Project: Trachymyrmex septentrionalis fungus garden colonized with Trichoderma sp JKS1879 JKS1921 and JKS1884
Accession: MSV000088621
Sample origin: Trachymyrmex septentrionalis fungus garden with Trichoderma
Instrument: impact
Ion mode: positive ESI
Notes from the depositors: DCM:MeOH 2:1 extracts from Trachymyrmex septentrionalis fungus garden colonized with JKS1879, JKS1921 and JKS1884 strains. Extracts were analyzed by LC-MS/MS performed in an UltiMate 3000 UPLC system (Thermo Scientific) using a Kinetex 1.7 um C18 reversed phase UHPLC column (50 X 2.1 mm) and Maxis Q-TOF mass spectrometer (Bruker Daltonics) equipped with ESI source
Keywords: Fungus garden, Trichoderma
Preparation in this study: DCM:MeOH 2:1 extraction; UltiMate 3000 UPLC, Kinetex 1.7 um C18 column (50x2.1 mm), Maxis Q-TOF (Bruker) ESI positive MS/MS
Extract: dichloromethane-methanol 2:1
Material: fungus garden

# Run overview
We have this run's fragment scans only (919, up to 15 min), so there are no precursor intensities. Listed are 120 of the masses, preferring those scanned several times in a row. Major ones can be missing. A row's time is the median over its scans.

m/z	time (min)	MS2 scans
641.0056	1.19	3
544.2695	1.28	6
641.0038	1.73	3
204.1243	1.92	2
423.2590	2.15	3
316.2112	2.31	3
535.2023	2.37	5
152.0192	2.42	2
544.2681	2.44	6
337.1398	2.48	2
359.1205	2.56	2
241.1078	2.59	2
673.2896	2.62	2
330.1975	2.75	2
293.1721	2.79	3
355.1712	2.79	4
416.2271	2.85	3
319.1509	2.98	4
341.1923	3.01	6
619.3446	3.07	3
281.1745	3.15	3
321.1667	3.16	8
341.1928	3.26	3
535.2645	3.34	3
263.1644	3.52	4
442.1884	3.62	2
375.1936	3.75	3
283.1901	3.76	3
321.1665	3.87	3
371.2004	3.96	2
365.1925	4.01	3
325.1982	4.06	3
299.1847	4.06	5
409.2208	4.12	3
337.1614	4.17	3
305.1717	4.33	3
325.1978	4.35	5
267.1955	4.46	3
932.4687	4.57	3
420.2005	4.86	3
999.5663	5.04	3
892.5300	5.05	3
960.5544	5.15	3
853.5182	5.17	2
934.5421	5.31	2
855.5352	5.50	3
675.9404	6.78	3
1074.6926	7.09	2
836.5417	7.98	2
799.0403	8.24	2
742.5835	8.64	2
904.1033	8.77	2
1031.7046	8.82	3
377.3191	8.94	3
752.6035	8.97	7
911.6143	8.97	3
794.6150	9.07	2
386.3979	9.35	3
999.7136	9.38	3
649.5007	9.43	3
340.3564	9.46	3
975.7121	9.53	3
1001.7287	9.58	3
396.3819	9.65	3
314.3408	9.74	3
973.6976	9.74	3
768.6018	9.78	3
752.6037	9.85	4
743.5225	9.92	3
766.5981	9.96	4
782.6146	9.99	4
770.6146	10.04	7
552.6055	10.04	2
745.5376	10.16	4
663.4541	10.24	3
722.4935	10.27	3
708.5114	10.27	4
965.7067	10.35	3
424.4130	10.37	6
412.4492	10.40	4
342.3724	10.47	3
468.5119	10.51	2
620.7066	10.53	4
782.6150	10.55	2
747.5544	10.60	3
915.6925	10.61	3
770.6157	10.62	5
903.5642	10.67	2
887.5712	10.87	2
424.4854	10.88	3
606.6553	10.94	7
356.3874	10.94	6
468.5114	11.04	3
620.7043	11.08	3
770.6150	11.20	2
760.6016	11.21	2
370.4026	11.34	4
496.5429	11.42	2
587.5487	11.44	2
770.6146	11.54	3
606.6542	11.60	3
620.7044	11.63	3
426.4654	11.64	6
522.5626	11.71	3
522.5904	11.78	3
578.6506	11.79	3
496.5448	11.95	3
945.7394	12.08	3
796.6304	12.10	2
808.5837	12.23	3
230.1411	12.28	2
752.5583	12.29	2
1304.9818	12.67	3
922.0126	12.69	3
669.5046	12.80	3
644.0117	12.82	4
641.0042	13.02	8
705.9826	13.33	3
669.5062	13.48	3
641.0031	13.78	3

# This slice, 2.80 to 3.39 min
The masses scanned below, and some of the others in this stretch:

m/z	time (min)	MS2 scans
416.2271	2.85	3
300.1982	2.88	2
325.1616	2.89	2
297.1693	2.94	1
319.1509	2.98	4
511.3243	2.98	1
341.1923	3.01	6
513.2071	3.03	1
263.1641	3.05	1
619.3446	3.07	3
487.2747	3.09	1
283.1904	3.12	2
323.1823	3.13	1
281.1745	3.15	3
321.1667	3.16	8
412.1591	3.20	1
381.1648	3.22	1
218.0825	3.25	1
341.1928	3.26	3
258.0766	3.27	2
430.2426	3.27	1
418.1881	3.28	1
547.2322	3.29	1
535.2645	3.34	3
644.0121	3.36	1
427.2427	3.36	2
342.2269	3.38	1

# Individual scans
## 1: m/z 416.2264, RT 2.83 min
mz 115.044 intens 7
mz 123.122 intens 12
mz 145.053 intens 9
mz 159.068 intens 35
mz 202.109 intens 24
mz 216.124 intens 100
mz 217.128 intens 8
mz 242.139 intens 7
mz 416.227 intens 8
C20H34NO8+; most likely C20H33NO8 as [M+H]+. No structure assigned. (p = 0.97).
Peaks:
  416.227 precursor
  242.139 C12H20NO4+
  216.124 C10H18NO4+
  202.109 C9H16NO4+
  159.068 C10H9NO+•
Possible structures for C20H33NO8 [M+H]+ (probability):
  COC(=O)CCC(=O)OCCN1C(C)(C)CC(OC(=O)CCC(=O)O)CC1(C)C (in silico), p=0.17
  none of these, p=0.83

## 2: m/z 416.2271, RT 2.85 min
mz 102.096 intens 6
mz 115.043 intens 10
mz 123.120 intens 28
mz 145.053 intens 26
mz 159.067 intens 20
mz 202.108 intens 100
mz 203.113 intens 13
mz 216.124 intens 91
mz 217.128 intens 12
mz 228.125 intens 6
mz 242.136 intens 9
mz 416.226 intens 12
C20H34NO8+; most likely C20H33NO8 as [M+H]+. No structure assigned. (p = 0.96).
Peaks:
  416.226 precursor
  228.125 C11H18NO4+
  216.124 C10H18NO4+
  202.108 C9H16NO4+
  159.067 C7H11O4+
  145.053 C9H7NO+•
  115.043 C8H5N+•
Possible structures for C20H33NO8 [M+H]+ (probability):
  COC(=O)CCC(=O)OCCN1C(C)(C)CC(OC(=O)CCC(=O)O)CC1(C)C (in silico), p=0.17
  none of these, p=0.83

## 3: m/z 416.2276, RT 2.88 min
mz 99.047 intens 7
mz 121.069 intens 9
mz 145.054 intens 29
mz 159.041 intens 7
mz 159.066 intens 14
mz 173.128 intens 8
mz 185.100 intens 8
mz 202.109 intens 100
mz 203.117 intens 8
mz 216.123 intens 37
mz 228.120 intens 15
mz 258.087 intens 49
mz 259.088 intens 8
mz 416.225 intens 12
C20H34NO8+; most likely C20H33NO8 as [M+H]+. No structure assigned. A better scan would help confirm this. (p = 0.92).
Peaks:
  216.123 C10H18NO4+
  202.109 C9H16NO4+
  159.066 C7H11O4+
  145.054 C9H7NO+•
Possible structures for C20H33NO8 [M+H]+ (probability):
  COC(=O)CCC(=O)OCCN1C(C)(C)CC(OC(=O)CCC(=O)O)CC1(C)C (in silico), p=0.16
  none of these, p=0.84

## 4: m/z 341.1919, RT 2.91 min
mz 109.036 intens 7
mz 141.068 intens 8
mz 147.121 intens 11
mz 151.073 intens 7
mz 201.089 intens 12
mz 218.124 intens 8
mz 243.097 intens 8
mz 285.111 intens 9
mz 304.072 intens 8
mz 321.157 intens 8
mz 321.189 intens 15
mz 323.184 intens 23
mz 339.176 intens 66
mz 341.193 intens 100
Tentative formulas, best first: C13H29N2O8+, score 0.16. Mass differences fit H2O to 323.184, HF to 321.189.

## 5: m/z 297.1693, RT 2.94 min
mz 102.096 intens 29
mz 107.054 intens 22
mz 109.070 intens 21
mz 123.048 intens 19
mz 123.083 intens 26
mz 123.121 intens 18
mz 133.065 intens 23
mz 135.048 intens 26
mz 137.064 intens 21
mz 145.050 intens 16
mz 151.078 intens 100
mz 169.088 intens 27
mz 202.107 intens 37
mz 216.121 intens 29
C16H25O5+; most likely C16H24O5 as [M+H]+. No structure assigned. Much of the strong signal is not assigned to this ion.

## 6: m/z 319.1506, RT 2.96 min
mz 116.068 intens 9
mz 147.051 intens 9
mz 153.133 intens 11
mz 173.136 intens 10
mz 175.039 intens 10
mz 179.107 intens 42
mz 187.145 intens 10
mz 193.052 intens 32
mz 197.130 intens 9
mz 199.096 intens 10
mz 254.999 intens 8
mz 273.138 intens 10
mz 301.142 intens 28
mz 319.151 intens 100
Comes out with scan 5, and together they fit one molecule, C16H24O5, as [M+H]+ there and [M+Na]+ here. So this ion is probably C16H24NaO5+.

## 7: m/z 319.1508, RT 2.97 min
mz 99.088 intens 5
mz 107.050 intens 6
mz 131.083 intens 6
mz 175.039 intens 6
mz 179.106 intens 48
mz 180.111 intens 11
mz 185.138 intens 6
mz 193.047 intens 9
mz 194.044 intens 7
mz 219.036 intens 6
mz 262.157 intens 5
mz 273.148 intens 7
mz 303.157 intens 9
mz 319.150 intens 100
Elutes with scan 5, and together they fit one molecule, C16H24O5, as [M+H]+ there and [M+Na]+ here. Going by this scan only: Tentative formulas, best first: C13H23N2O7+, score 0.17. Mass differences fit CH2O2 to 273.148.

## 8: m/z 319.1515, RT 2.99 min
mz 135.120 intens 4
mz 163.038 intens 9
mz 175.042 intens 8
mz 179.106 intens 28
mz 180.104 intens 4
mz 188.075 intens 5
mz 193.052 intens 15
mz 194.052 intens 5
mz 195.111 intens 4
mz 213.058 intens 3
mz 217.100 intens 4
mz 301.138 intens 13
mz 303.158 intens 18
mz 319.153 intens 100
Appears at about the same time as scan 5, and together they fit one molecule, C16H24O5, as [M+H]+ there and [M+Na]+ here. So this ion is probably C16H24NaO5+.

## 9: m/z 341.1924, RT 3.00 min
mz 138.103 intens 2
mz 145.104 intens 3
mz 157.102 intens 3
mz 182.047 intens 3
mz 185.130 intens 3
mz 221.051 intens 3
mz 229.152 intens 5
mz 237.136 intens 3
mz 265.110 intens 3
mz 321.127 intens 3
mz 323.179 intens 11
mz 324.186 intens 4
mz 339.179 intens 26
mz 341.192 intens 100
Low-mass fragments fit 157.102 C12H13+.

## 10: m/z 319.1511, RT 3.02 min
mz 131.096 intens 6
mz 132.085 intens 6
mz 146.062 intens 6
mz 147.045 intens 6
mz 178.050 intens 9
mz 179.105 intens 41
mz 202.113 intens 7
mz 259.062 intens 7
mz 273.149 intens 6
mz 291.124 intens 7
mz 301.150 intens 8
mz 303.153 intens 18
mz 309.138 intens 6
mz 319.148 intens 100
Appears at about the same time as scan 5, and the two masses fit one molecule, C16H24O5, as [M+H]+ there and [M+Na]+ here. Without that clue: Mass differences fit CH2O2 to 273.149.

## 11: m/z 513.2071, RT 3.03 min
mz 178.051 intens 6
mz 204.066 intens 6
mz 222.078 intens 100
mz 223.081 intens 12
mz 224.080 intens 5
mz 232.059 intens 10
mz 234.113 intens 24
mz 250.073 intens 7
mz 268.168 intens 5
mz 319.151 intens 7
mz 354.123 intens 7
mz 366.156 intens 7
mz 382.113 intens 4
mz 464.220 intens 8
Tentative formulas, best first: C23H33N2O11+, score 0.09.

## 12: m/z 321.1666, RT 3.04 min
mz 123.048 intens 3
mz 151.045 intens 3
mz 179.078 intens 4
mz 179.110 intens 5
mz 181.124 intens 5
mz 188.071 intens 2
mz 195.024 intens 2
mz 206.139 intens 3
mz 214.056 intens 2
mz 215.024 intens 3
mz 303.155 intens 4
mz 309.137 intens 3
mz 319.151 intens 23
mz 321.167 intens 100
Ion formula probably C16H26NaO5+. This ion alone may not settle the call.

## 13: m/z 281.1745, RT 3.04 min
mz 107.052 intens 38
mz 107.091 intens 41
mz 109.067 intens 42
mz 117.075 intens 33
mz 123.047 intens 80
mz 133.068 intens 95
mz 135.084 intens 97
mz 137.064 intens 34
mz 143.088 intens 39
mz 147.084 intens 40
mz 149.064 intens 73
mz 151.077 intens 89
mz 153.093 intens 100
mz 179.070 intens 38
Composition C16H25O4+; not identified further. Much of the strong signal is not assigned to this ion.

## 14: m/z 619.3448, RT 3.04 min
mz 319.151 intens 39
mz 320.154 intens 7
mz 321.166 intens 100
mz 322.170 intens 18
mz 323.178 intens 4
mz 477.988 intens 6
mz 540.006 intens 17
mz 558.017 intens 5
Ion formula probably C32H52NaO10+. (p = 0.69).
Peaks:
  321.166 C25H21+
  319.151 C25H19+

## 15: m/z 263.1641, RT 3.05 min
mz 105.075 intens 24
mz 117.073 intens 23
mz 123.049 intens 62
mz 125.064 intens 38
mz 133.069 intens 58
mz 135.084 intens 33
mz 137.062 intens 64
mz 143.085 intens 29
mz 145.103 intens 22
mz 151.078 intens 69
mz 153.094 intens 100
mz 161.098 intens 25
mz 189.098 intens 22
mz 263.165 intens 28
Ion formula probably C16H23O3+. Much of the strong signal is not assigned to this ion.

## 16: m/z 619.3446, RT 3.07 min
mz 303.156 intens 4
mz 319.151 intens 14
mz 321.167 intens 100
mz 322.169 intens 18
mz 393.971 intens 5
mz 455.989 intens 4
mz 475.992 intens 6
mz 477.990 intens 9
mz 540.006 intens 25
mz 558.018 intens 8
Ion formula probably C32H52NaO10+. (p = 0.69).
Peaks:
  303.156 C16H24NaO4+

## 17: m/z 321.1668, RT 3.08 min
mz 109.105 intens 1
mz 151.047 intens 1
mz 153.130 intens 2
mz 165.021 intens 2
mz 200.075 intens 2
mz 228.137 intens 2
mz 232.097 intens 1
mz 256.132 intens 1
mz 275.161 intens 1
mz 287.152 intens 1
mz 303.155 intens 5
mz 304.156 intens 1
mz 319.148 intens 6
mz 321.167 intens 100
Ion formula probably C16H26NaO5+. This ion alone may not settle the call.

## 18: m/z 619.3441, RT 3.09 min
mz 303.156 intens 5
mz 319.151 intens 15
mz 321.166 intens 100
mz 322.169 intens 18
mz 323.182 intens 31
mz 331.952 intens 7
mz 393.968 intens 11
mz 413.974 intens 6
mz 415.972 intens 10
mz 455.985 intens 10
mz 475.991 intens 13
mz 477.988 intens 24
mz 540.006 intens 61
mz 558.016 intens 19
Ion formula probably C32H52NaO10+. (p = 0.69).
Peaks:
  323.182 C25H23+
  321.166 C25H21+
  319.151 C25H19+

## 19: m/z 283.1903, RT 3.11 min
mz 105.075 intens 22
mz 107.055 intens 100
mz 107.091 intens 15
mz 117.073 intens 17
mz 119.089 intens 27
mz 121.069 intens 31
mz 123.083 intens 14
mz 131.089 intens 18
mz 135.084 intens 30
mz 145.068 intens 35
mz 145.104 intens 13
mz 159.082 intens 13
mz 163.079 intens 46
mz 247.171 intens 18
Ion formula probably C16H27O4+. Much of the strong signal is not assigned to this ion.

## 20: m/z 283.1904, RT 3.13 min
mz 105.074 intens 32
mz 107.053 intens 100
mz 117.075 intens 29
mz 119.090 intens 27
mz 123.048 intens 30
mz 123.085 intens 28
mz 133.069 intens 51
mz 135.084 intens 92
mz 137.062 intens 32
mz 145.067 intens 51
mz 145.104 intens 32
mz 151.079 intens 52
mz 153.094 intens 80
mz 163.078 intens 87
Composition C16H27O4+; not identified further. Much of the strong signal is not assigned to this ion.

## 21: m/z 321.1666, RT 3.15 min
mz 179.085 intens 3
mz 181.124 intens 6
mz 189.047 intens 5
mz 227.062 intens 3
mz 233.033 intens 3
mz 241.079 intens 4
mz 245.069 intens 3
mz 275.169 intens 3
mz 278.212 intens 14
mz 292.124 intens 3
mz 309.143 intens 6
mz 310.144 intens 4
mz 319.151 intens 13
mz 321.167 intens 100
Ion formula probably C16H26NaO5+. This ion alone may not settle the call.

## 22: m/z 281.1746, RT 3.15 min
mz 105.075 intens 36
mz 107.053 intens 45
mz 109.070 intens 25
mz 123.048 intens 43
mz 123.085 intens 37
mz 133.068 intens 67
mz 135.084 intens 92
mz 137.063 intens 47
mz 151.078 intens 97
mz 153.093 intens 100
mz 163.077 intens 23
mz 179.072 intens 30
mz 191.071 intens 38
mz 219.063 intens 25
Composition C16H25O4+; not identified further. Much of the strong signal is not assigned to this ion.

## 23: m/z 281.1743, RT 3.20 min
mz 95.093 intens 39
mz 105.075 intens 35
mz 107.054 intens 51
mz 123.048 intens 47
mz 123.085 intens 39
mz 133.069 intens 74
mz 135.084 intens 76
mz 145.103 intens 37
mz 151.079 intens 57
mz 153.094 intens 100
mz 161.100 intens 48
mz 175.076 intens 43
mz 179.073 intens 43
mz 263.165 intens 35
Composition C16H25O4+; not identified further. Much of the strong signal is not assigned to this ion.

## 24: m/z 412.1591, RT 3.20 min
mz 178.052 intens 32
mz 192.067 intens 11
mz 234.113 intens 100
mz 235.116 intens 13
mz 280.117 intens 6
Tentative formulas, best first: C23H26NO4S+, score 0.26.

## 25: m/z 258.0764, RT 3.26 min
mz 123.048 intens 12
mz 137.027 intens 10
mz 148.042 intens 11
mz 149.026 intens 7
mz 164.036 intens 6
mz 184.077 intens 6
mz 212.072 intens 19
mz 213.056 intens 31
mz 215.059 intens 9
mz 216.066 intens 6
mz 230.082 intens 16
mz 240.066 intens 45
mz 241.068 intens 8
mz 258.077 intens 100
C14H12NO4+; most likely C14H11NO4 as [M+H]+. No structure assigned. (p = 0.98).
Peaks:
  258.077 precursor
  240.066 C14H10NO3+ (loss of H2O)
  230.082 C13H12NO3+ (loss of CO)
  216.066 C12H10NO3+ (loss of C2H2O)
  213.056 C13H9O3+ (loss of CH3NO)
  212.072 C13H10NO2+ (loss of CH2O2)
  184.077 C12H10NO+ (loss of C2H2O3)
  164.036 C8H6NO3+ (loss of C6H6O)
Possible structures for C14H11NO4 [M+H]+ (probability):
  Clitocybin A, O=C1c2cc(O)cc(O)c2CN1c1ccc(O)cc1, p=0.15
  none of these, p=0.85

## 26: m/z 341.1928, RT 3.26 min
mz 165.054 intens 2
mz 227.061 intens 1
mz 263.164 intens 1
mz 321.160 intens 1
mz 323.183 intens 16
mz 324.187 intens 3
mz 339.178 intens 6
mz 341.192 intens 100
C16H30NaO6+; most likely C16H30O6 as [M+Na]+. No structure assigned. (p = 0.84).
Peaks:
  341.192 precursor
  323.183 C16H28NaO5+ (loss of H2O)

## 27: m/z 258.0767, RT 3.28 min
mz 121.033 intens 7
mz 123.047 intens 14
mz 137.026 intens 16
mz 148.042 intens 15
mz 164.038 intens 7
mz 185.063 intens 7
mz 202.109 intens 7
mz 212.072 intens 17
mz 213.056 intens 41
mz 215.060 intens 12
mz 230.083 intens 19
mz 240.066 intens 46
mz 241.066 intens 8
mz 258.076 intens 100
C14H12NO4+; most likely C14H11NO4 as [M+H]+. No structure assigned. (p = 0.97).
Peaks:
  258.076 precursor
  240.066 C14H10NO3+ (loss of H2O)
  230.083 C13H12NO3+ (loss of CO)
  213.056 C13H9O3+ (loss of CH3NO)
  212.072 C13H10NO2+ (loss of CH2O2)
Possible structures for C14H11NO4 [M+H]+ (probability):
  Clitocybin A, O=C1c2cc(O)cc(O)c2CN1c1ccc(O)cc1, p=0.15
  none of these, p=0.85

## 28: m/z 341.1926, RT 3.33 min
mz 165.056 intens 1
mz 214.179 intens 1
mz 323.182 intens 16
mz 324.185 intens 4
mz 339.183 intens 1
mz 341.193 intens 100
Tentative formulas, best first: C13H29N2O8+, score 0.15.

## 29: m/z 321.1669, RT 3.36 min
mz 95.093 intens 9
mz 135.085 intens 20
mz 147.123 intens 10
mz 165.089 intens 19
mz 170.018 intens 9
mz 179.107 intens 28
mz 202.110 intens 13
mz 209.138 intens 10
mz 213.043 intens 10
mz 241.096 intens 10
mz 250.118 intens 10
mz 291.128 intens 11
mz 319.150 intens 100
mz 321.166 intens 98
No annotation.

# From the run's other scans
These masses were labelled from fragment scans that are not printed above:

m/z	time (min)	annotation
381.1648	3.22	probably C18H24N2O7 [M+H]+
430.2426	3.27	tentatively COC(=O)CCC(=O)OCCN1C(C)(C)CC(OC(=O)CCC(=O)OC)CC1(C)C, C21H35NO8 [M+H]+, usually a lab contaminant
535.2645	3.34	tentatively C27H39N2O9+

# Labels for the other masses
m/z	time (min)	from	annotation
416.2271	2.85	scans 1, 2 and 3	probably C20H33NO8 [M+H]+
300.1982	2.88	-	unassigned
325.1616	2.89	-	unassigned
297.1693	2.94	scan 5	probably C16H24O5 [M+H]+ (the spectrum may be mixed)
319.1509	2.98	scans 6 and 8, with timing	probably [M+Na]+ of the molecule that gives 297.1693 (C16H24O5)
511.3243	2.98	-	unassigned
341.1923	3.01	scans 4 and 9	unassigned
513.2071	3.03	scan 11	unassigned
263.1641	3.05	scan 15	tentatively C16H23O3+ (the spectrum may be mixed)
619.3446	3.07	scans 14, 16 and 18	tentatively C32H52NaO10+
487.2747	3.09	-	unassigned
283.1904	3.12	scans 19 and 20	tentatively C16H27O4+ (the spectrum may be mixed)
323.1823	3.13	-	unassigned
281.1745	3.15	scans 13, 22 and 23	probably C16H25O4+ (the spectrum may be mixed)
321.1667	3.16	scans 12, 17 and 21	tentatively C16H26NaO5+
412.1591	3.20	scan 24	unassigned
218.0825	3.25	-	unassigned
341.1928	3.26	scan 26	probably C16H30O6 [M+Na]+
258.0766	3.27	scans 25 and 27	probably C14H11NO4 [M+H]+
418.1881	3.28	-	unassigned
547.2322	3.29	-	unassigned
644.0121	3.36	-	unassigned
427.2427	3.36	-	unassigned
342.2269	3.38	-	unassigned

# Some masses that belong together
- At 2.94 min, 2 masses probably come from one molecule, C16H24O5: 297.1693 [M+H]+ and 319.1509 [M+Na]+.